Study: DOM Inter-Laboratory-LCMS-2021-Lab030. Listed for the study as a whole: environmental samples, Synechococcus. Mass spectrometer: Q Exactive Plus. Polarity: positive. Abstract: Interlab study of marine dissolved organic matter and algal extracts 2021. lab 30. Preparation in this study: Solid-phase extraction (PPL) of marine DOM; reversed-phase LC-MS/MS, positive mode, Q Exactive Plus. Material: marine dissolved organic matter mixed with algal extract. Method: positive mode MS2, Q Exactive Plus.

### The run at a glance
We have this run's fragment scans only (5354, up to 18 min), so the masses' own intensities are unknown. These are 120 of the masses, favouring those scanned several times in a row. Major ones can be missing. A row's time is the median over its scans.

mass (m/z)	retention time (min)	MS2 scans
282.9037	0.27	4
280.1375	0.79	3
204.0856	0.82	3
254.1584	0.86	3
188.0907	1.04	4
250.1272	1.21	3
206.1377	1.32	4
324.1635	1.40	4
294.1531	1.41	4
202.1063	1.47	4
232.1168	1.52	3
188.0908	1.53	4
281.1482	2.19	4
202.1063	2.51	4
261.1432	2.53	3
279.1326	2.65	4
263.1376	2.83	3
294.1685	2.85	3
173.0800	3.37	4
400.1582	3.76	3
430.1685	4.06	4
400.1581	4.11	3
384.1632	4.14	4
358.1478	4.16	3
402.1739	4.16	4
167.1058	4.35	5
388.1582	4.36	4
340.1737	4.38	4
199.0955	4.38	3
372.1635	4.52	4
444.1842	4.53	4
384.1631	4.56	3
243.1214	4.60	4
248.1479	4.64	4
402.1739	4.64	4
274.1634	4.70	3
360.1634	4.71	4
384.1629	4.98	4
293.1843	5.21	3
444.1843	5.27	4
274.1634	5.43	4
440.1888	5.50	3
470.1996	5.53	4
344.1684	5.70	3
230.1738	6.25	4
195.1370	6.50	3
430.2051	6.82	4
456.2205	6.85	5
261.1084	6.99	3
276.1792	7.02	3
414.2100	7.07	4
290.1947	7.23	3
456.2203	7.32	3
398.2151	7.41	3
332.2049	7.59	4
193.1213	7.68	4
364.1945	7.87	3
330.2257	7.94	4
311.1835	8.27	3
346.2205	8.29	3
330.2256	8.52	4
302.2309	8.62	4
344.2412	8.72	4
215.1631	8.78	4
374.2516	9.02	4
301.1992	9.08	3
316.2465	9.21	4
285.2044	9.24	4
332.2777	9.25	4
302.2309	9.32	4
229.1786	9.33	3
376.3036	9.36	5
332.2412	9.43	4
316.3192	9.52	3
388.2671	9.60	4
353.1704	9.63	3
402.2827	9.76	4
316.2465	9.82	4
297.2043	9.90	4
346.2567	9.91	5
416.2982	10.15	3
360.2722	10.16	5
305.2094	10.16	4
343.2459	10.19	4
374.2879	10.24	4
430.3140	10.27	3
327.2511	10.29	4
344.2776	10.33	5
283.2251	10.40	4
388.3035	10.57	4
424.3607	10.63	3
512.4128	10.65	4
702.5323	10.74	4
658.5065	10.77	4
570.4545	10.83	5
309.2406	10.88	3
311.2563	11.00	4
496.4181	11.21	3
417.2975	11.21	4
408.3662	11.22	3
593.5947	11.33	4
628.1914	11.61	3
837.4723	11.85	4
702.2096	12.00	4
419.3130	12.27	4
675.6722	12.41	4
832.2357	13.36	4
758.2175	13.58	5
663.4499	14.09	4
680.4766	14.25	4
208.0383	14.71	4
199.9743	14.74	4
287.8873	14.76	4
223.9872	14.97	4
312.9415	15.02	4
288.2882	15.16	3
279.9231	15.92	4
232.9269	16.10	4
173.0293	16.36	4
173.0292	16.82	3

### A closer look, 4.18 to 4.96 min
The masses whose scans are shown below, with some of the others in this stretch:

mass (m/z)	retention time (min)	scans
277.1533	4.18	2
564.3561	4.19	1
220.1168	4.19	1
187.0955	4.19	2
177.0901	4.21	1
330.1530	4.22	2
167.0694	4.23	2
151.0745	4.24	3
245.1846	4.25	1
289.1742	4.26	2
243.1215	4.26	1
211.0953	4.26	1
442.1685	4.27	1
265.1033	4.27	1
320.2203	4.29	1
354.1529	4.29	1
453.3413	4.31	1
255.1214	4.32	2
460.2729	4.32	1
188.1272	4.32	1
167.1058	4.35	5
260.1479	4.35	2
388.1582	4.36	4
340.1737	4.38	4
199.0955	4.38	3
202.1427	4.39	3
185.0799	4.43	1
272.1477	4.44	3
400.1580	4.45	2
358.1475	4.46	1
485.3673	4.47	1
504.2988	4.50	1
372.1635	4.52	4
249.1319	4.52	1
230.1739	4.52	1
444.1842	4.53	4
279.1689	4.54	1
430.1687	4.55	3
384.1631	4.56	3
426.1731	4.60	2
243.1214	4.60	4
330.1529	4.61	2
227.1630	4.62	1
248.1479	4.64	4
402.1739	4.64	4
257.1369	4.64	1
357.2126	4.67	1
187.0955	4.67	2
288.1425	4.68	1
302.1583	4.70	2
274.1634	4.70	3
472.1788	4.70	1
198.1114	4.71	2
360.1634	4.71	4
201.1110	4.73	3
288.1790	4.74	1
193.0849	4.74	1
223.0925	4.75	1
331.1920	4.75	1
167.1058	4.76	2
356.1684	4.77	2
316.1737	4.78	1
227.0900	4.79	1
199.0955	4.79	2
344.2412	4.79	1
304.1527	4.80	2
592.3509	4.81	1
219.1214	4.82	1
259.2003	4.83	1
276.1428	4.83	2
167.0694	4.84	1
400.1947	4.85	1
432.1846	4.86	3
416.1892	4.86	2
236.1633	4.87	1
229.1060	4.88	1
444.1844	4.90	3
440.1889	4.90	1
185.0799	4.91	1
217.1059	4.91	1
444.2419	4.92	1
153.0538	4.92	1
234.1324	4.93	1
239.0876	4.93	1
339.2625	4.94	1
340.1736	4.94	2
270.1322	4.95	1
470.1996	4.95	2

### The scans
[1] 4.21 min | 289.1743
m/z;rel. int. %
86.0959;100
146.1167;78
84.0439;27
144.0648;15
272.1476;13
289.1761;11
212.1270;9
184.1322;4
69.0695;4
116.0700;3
Likely formula C13H24N2O5 ([M+H]+, ion C13H25N2O5+). Estimated probability 1.00. Class: Carboxylic acids and derivatives.
Ranked candidates for C13H24N2O5 [M+H]+:
COC(=O)C(N)CCC(=O)NC(CC(C)C)C(=O)OC (in silico) (0.13)
something else (0.87)

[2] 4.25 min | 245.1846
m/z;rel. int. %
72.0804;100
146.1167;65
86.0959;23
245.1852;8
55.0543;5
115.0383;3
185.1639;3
Likely formula C12H24N2O3 ([M+H]+, ion C12H25N2O3+). Estimated probability 0.99. Class: Carboxylic acids and derivatives.

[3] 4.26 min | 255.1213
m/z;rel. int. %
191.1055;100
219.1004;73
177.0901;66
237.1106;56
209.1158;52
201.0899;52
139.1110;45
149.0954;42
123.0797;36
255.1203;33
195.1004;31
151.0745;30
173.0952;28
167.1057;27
Likely formula C13H18O5 ([M+H]+, ion C13H19O5+). Estimated probability 0.91.

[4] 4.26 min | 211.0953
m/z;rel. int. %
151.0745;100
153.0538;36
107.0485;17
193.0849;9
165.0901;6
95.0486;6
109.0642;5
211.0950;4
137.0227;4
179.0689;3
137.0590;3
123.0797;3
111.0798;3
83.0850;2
The ion is C11H15O4+. Estimated probability 1.00.

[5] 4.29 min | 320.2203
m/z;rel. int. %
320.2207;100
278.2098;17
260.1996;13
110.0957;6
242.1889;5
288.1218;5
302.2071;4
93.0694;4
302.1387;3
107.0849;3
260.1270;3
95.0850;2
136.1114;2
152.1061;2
The ion is C19H30NO3+. Estimated probability 1.00.

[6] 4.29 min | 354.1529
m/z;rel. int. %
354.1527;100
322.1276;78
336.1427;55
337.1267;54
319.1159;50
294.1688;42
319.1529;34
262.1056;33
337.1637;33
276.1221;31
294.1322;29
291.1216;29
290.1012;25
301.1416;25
The ion is C17H24NO7+. Estimated probability 1.00.

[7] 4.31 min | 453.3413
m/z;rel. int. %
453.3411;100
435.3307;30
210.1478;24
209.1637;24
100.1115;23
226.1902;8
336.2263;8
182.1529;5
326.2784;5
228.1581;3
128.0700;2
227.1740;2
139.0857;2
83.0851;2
The ion is C24H45N4O4+. Estimated probability 1.00. Class: Lactams.

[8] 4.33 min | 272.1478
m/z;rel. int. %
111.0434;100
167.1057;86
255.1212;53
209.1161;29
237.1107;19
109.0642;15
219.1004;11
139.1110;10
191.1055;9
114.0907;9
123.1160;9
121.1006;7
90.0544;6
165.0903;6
The ion is C13H22NO5+. Estimated probability 0.98.

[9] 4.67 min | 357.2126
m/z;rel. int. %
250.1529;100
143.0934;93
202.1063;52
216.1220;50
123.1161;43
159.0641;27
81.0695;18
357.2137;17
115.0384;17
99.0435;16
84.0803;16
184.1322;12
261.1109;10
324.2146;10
Small ions: 123.1161 C9H15+, 115.0384 C5H7O3+, 99.0435 C5H7O2+, 84.0803 C5H10N+, 81.0695 C6H9+.

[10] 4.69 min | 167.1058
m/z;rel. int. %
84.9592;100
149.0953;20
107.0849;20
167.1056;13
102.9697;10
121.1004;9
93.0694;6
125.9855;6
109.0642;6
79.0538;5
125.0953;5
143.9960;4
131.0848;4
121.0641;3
Losses from the precursor: H2O to 149.0953, C2H4O2 to 107.0849. Likely formula C10H14O2 ([M+H]+, ion C10H15O2+). Much of the strong signal is not assigned to this ion.

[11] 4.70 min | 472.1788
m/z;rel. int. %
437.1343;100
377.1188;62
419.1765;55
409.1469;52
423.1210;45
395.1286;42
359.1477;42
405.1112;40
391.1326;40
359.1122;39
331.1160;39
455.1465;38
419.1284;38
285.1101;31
The ion is C21H30NO11+.

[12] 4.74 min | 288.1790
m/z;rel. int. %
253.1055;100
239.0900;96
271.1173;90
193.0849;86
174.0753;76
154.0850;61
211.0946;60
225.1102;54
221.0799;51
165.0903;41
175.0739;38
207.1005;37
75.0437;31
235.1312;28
Ion formula probably C14H26NO5+. Estimated probability 0.56.

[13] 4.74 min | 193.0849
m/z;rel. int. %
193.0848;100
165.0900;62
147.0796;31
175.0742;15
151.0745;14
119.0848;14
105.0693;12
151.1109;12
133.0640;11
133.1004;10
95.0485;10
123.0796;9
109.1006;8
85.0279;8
The ion is C11H13O3+. Estimated probability 1.00.

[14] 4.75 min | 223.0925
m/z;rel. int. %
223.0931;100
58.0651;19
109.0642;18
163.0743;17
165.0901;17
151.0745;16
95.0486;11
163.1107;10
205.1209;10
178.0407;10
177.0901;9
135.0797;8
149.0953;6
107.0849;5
Likely formula C10H16O4 ([M+Na]+, ion C10H16NaO4+). Estimated probability 0.78.

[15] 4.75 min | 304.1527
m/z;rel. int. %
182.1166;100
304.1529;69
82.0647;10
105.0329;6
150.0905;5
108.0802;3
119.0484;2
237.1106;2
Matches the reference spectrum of Cocaine. Formula C17H21NO4, ion [M+H]+, structure COC(=O)C1C(OC(=O)c2ccccc2)CC2CCC1N2C. (Benzenoids > Benzene and substituted derivatives)

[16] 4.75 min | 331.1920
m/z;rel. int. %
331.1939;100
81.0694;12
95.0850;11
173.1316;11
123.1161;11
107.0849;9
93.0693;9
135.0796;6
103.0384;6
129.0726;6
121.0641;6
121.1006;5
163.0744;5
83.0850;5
Small ions: 173.1316 C13H17+, 123.1161 C9H15+, 107.0849 C8H11+, 95.0850 C7H11+, 81.0694 C6H9+. Ranked ion formulas (unconfirmed): C17H31O4S+ 0.55. Top candidate: [M+H]+ of C17H30O4S.

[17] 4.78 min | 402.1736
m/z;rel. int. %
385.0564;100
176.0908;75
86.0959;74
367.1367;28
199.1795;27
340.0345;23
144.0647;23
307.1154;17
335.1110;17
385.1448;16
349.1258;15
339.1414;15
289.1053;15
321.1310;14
Losses from the precursor: H2O + NH3 to 367.1367. The ion is C18H28NO9+. Estimated probability 0.98.

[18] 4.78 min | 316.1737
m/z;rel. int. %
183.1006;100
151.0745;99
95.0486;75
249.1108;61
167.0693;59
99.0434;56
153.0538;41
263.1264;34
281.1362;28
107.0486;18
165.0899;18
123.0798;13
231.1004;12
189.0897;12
Likely formula C15H22O6 ([M+NH4]+, ion C15H26NO6+). Estimated probability 1.00.

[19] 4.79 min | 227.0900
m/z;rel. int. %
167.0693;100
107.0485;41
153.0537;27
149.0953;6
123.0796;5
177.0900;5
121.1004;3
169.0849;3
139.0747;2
Likely formula C11H14O5 ([M+H]+, ion C11H15O5+). Estimated probability 0.90.

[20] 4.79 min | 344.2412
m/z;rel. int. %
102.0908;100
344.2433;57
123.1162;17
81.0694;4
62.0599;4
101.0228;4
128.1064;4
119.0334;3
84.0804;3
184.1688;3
Small ions: 123.1162 C9H15+, 102.0908 C5H12NO+. Ranked ion formulas (unconfirmed): C18H34NO5+ 0.89. Top candidate: [M+H]+ of C18H33NO5.

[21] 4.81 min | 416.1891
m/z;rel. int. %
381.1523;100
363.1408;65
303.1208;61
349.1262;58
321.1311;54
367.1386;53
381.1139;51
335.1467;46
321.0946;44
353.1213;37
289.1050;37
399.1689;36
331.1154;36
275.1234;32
Likely formula C19H26O9 ([M+NH4]+, ion C19H30NO9+). Estimated probability 0.95.

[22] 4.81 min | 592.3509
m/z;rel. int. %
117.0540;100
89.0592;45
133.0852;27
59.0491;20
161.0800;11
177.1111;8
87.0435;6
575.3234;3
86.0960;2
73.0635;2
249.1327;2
[M+NH4]+ of C25H50O14, probably COC(=O)COCCOCCOCCOCCOCCOCCOCCOCCOCCOCCOCCO. Estimated probability 0.73. Class: Carboxylic acids and derivatives.
Ranked candidates for C25H50O14 [M+NH4]+:
COC(=O)COCCOCCOCCOCCOCCOCCOCCOCCOCCOCCOCCO (0.73)
something else (0.27)

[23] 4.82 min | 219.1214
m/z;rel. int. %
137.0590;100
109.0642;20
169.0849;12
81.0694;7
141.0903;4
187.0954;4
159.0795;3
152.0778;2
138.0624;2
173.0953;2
Likely formula C10H18O5 ([M+H]+, ion C10H19O5+). Estimated probability 0.98.

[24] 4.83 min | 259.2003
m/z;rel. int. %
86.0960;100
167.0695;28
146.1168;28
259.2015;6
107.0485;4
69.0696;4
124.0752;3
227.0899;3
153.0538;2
Likely formula C13H26N2O3 ([M+H]+, ion C13H27N2O3+). Estimated probability 0.99. Class: Carboxylic acids and derivatives.

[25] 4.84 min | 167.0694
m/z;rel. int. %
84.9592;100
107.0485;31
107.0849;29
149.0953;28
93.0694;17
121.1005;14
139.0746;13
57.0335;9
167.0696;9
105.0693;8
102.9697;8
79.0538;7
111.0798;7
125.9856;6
Losses from the precursor: CO to 139.0746, C2H4O2 to 107.0485, C2H2O3 to 93.0694. Likely formula C9H10O3 ([M+H]+, ion C9H11O3+). Much of the strong signal is not assigned to this ion.

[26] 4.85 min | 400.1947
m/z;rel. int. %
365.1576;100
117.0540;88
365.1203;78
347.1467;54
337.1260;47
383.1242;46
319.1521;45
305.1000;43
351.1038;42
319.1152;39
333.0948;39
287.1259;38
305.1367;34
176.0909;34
The ion is C19H30NO8+. Estimated probability 0.98.

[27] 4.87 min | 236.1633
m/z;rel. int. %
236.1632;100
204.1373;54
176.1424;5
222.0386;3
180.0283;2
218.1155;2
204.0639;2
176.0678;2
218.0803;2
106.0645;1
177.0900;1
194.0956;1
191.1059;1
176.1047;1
Likely formula C14H21NO2 ([M+H]+, ion C14H22NO2+). Estimated probability 0.93.

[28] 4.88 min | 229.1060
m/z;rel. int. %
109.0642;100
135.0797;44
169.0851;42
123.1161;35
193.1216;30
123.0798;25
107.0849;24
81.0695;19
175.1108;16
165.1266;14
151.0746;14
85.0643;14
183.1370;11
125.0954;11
Likely formula C11H16O5 ([M+H]+, ion C11H17O5+). Estimated probability 0.92.

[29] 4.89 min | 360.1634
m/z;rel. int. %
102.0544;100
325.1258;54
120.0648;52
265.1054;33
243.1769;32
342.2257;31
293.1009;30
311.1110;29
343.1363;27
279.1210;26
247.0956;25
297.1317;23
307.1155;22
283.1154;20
The ion is C16H26NO8+. Estimated probability 1.00.

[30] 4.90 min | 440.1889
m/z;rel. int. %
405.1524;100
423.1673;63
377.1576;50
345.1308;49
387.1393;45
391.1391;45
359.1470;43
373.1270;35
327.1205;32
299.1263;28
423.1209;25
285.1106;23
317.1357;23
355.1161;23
Likely formula C21H26O9 ([M+NH4]+, ion C21H30NO9+). Estimated probability 0.96.

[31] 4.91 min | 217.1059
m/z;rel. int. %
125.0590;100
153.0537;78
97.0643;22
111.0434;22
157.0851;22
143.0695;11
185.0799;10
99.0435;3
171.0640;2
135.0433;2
Likely formula C10H16O5 ([M+H]+, ion C10H17O5+). Estimated probability 0.99.
Ranked candidates for C10H16O5 [M+H]+:
dimethyl 4-oxooctanedioate, COC(=O)CCCC(=O)CCC(=O)OC (0.06)
dimethyl 3-acetylhexanedioate, COC(=O)CCC(CC(=O)OC)C(C)=O (0.04)
something else (0.90)

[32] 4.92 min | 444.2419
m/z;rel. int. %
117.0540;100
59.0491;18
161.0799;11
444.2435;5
Likely formula C18H34O11 ([M+NH4]+, ion C18H38NO11+). Estimated probability 0.98. Class: Carboxylic acids and derivatives.
Ranked candidates for C18H34O11 [M+NH4]+:
COC(=O)COCCOCCOCCOCCOCCOCCOCC(=O)OC (0.46)
O=C(O)CCOCCOCCOCCOCCOCCOCCOCCC(=O)O (0.05)
something else (0.49)

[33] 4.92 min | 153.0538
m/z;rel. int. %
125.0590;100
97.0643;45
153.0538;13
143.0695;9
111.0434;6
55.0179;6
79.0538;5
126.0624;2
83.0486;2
The ion is C8H9O3+. Estimated probability 1.00.

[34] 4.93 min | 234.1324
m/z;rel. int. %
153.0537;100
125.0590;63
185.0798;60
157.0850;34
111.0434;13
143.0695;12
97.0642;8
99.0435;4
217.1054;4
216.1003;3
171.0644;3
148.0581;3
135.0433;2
Appears at about the same time as scan 31, and together they fit one molecule, C10H16O5, as [M+H]+ there and [M+NH4]+ here. That would make the ion C10H20NO5+.
Ranked candidates for C10H16O5 [M+NH4]+:
dimethyl 3-acetylhexanedioate, COC(=O)CCC(CC(=O)OC)C(C)=O (0.07)
dimethyl 4-oxooctanedioate, COC(=O)CCCC(=O)CCC(=O)OC (0.04)
something else (0.89)

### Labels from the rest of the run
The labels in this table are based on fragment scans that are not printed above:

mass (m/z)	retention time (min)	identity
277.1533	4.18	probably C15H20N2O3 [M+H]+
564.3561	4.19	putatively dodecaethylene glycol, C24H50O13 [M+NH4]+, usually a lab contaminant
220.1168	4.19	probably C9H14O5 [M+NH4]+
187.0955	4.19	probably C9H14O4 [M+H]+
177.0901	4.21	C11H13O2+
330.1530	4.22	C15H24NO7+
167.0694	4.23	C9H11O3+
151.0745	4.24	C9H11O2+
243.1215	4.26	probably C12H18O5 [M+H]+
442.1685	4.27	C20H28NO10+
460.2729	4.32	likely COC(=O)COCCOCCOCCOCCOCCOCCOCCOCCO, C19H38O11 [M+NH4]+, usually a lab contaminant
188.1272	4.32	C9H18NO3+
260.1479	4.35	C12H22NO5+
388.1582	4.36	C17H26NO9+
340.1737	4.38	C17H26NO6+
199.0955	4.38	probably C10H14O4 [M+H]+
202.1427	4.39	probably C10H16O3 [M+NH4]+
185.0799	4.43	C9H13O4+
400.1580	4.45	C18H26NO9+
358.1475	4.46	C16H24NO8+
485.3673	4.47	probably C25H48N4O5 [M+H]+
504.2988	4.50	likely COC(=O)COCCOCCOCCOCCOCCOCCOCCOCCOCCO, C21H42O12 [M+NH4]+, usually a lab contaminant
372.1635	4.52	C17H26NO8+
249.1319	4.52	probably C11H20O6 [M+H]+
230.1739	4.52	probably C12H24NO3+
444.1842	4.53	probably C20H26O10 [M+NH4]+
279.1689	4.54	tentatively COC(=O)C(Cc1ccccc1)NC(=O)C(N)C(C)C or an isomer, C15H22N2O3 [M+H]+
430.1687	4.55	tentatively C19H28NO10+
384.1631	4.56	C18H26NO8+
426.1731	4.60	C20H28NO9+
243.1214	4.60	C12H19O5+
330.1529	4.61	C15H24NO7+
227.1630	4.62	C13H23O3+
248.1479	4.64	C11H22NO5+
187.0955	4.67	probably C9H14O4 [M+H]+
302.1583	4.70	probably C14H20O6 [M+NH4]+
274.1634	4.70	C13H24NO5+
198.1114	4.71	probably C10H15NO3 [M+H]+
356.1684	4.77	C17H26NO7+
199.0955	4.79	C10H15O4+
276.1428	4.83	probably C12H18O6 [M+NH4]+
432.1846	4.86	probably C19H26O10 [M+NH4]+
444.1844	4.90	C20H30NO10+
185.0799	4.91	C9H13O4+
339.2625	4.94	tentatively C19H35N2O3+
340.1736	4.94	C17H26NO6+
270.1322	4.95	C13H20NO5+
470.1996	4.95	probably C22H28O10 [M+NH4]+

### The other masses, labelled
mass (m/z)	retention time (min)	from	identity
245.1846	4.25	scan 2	probably C12H24N2O3 [M+H]+
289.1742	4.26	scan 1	probably C13H24N2O5 [M+H]+
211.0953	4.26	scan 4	C11H15O4+
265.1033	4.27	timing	probably [M+Na]+ of the molecule that gives 243.1215 (C12H18O5)
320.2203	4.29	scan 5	C19H30NO3+
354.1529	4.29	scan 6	C17H24NO7+
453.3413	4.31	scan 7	C24H45N4O4+
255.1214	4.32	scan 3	probably C13H18O5 [M+H]+
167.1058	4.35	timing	probably [M+H-H2O]+ of the molecule that gives 202.1427 (C10H16O3)
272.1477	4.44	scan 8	C13H22NO5+
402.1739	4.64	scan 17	C18H28NO9+
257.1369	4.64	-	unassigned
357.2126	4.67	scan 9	unassigned
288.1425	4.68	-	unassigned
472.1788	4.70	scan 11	probably C21H30NO11+
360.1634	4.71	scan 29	C16H26NO8+
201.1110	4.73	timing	probably [M+H]+ of the molecule that gives 223.0925 (C10H16O4)
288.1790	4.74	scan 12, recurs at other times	tentatively C14H26NO5+ (perhaps background, or a peak's tail)
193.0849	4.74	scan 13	C11H13O3+
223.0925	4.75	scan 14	probably C10H16O4 [M+Na]+
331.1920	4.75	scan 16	unassigned
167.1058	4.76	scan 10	probably C10H14O2 [M+H]+ (the spectrum may be mixed)
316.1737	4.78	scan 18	probably C15H22O6 [M+NH4]+
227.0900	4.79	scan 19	probably C11H14O5 [M+H]+
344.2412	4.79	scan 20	unassigned
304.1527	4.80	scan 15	putatively Cocaine, C17H21NO4 [M+H]+
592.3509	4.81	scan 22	likely COC(=O)COCCOCCOCCOCCOCCOCCOCCOCCOCCOCCOCCO, C25H50O14 [M+NH4]+, usually a lab contaminant
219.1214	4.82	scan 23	probably C10H18O5 [M+H]+
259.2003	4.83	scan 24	probably C13H26N2O3 [M+H]+
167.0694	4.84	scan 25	probably C9H10O3 [M+H]+ (the spectrum may be mixed)
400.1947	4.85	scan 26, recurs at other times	C19H30NO8+ (perhaps background, or a peak's tail)
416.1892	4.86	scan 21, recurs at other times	probably C19H26O9 [M+NH4]+ (perhaps background, or a peak's tail)
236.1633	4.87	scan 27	probably C14H21NO2 [M+H]+
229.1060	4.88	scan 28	probably C11H16O5 [M+H]+
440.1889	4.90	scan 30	probably C21H26O9 [M+NH4]+
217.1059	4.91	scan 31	probably C10H16O5 [M+H]+
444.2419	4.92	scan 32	probably C18H34O11 [M+NH4]+
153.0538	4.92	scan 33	C8H9O3+
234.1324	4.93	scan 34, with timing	probably [M+NH4]+ of the molecule that gives 217.1059 (C10H16O5)
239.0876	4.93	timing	probably [M+Na]+ of the molecule that gives 217.1059 (C10H16O5)

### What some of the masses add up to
- At 4.26 min, 2 masses probably come from one molecule, C12H18O5: 243.1215 [M+H]+ and 265.1033 [M+Na]+.
- At 4.39 min, 2 masses probably come from one molecule, C10H16O3: 202.1427 [M+NH4]+ and 167.1058 [M+H-H2O]+.
- At 4.75 min, 2 masses probably come from one molecule, C10H16O4: 223.0925 [M+Na]+ and 201.1110 [M+H]+.
- At 4.91 min, 3 masses probably come from one molecule, C10H16O5: 217.1059 [M+H]+, 239.0876 [M+Na]+ and 234.1324 [M+NH4]+.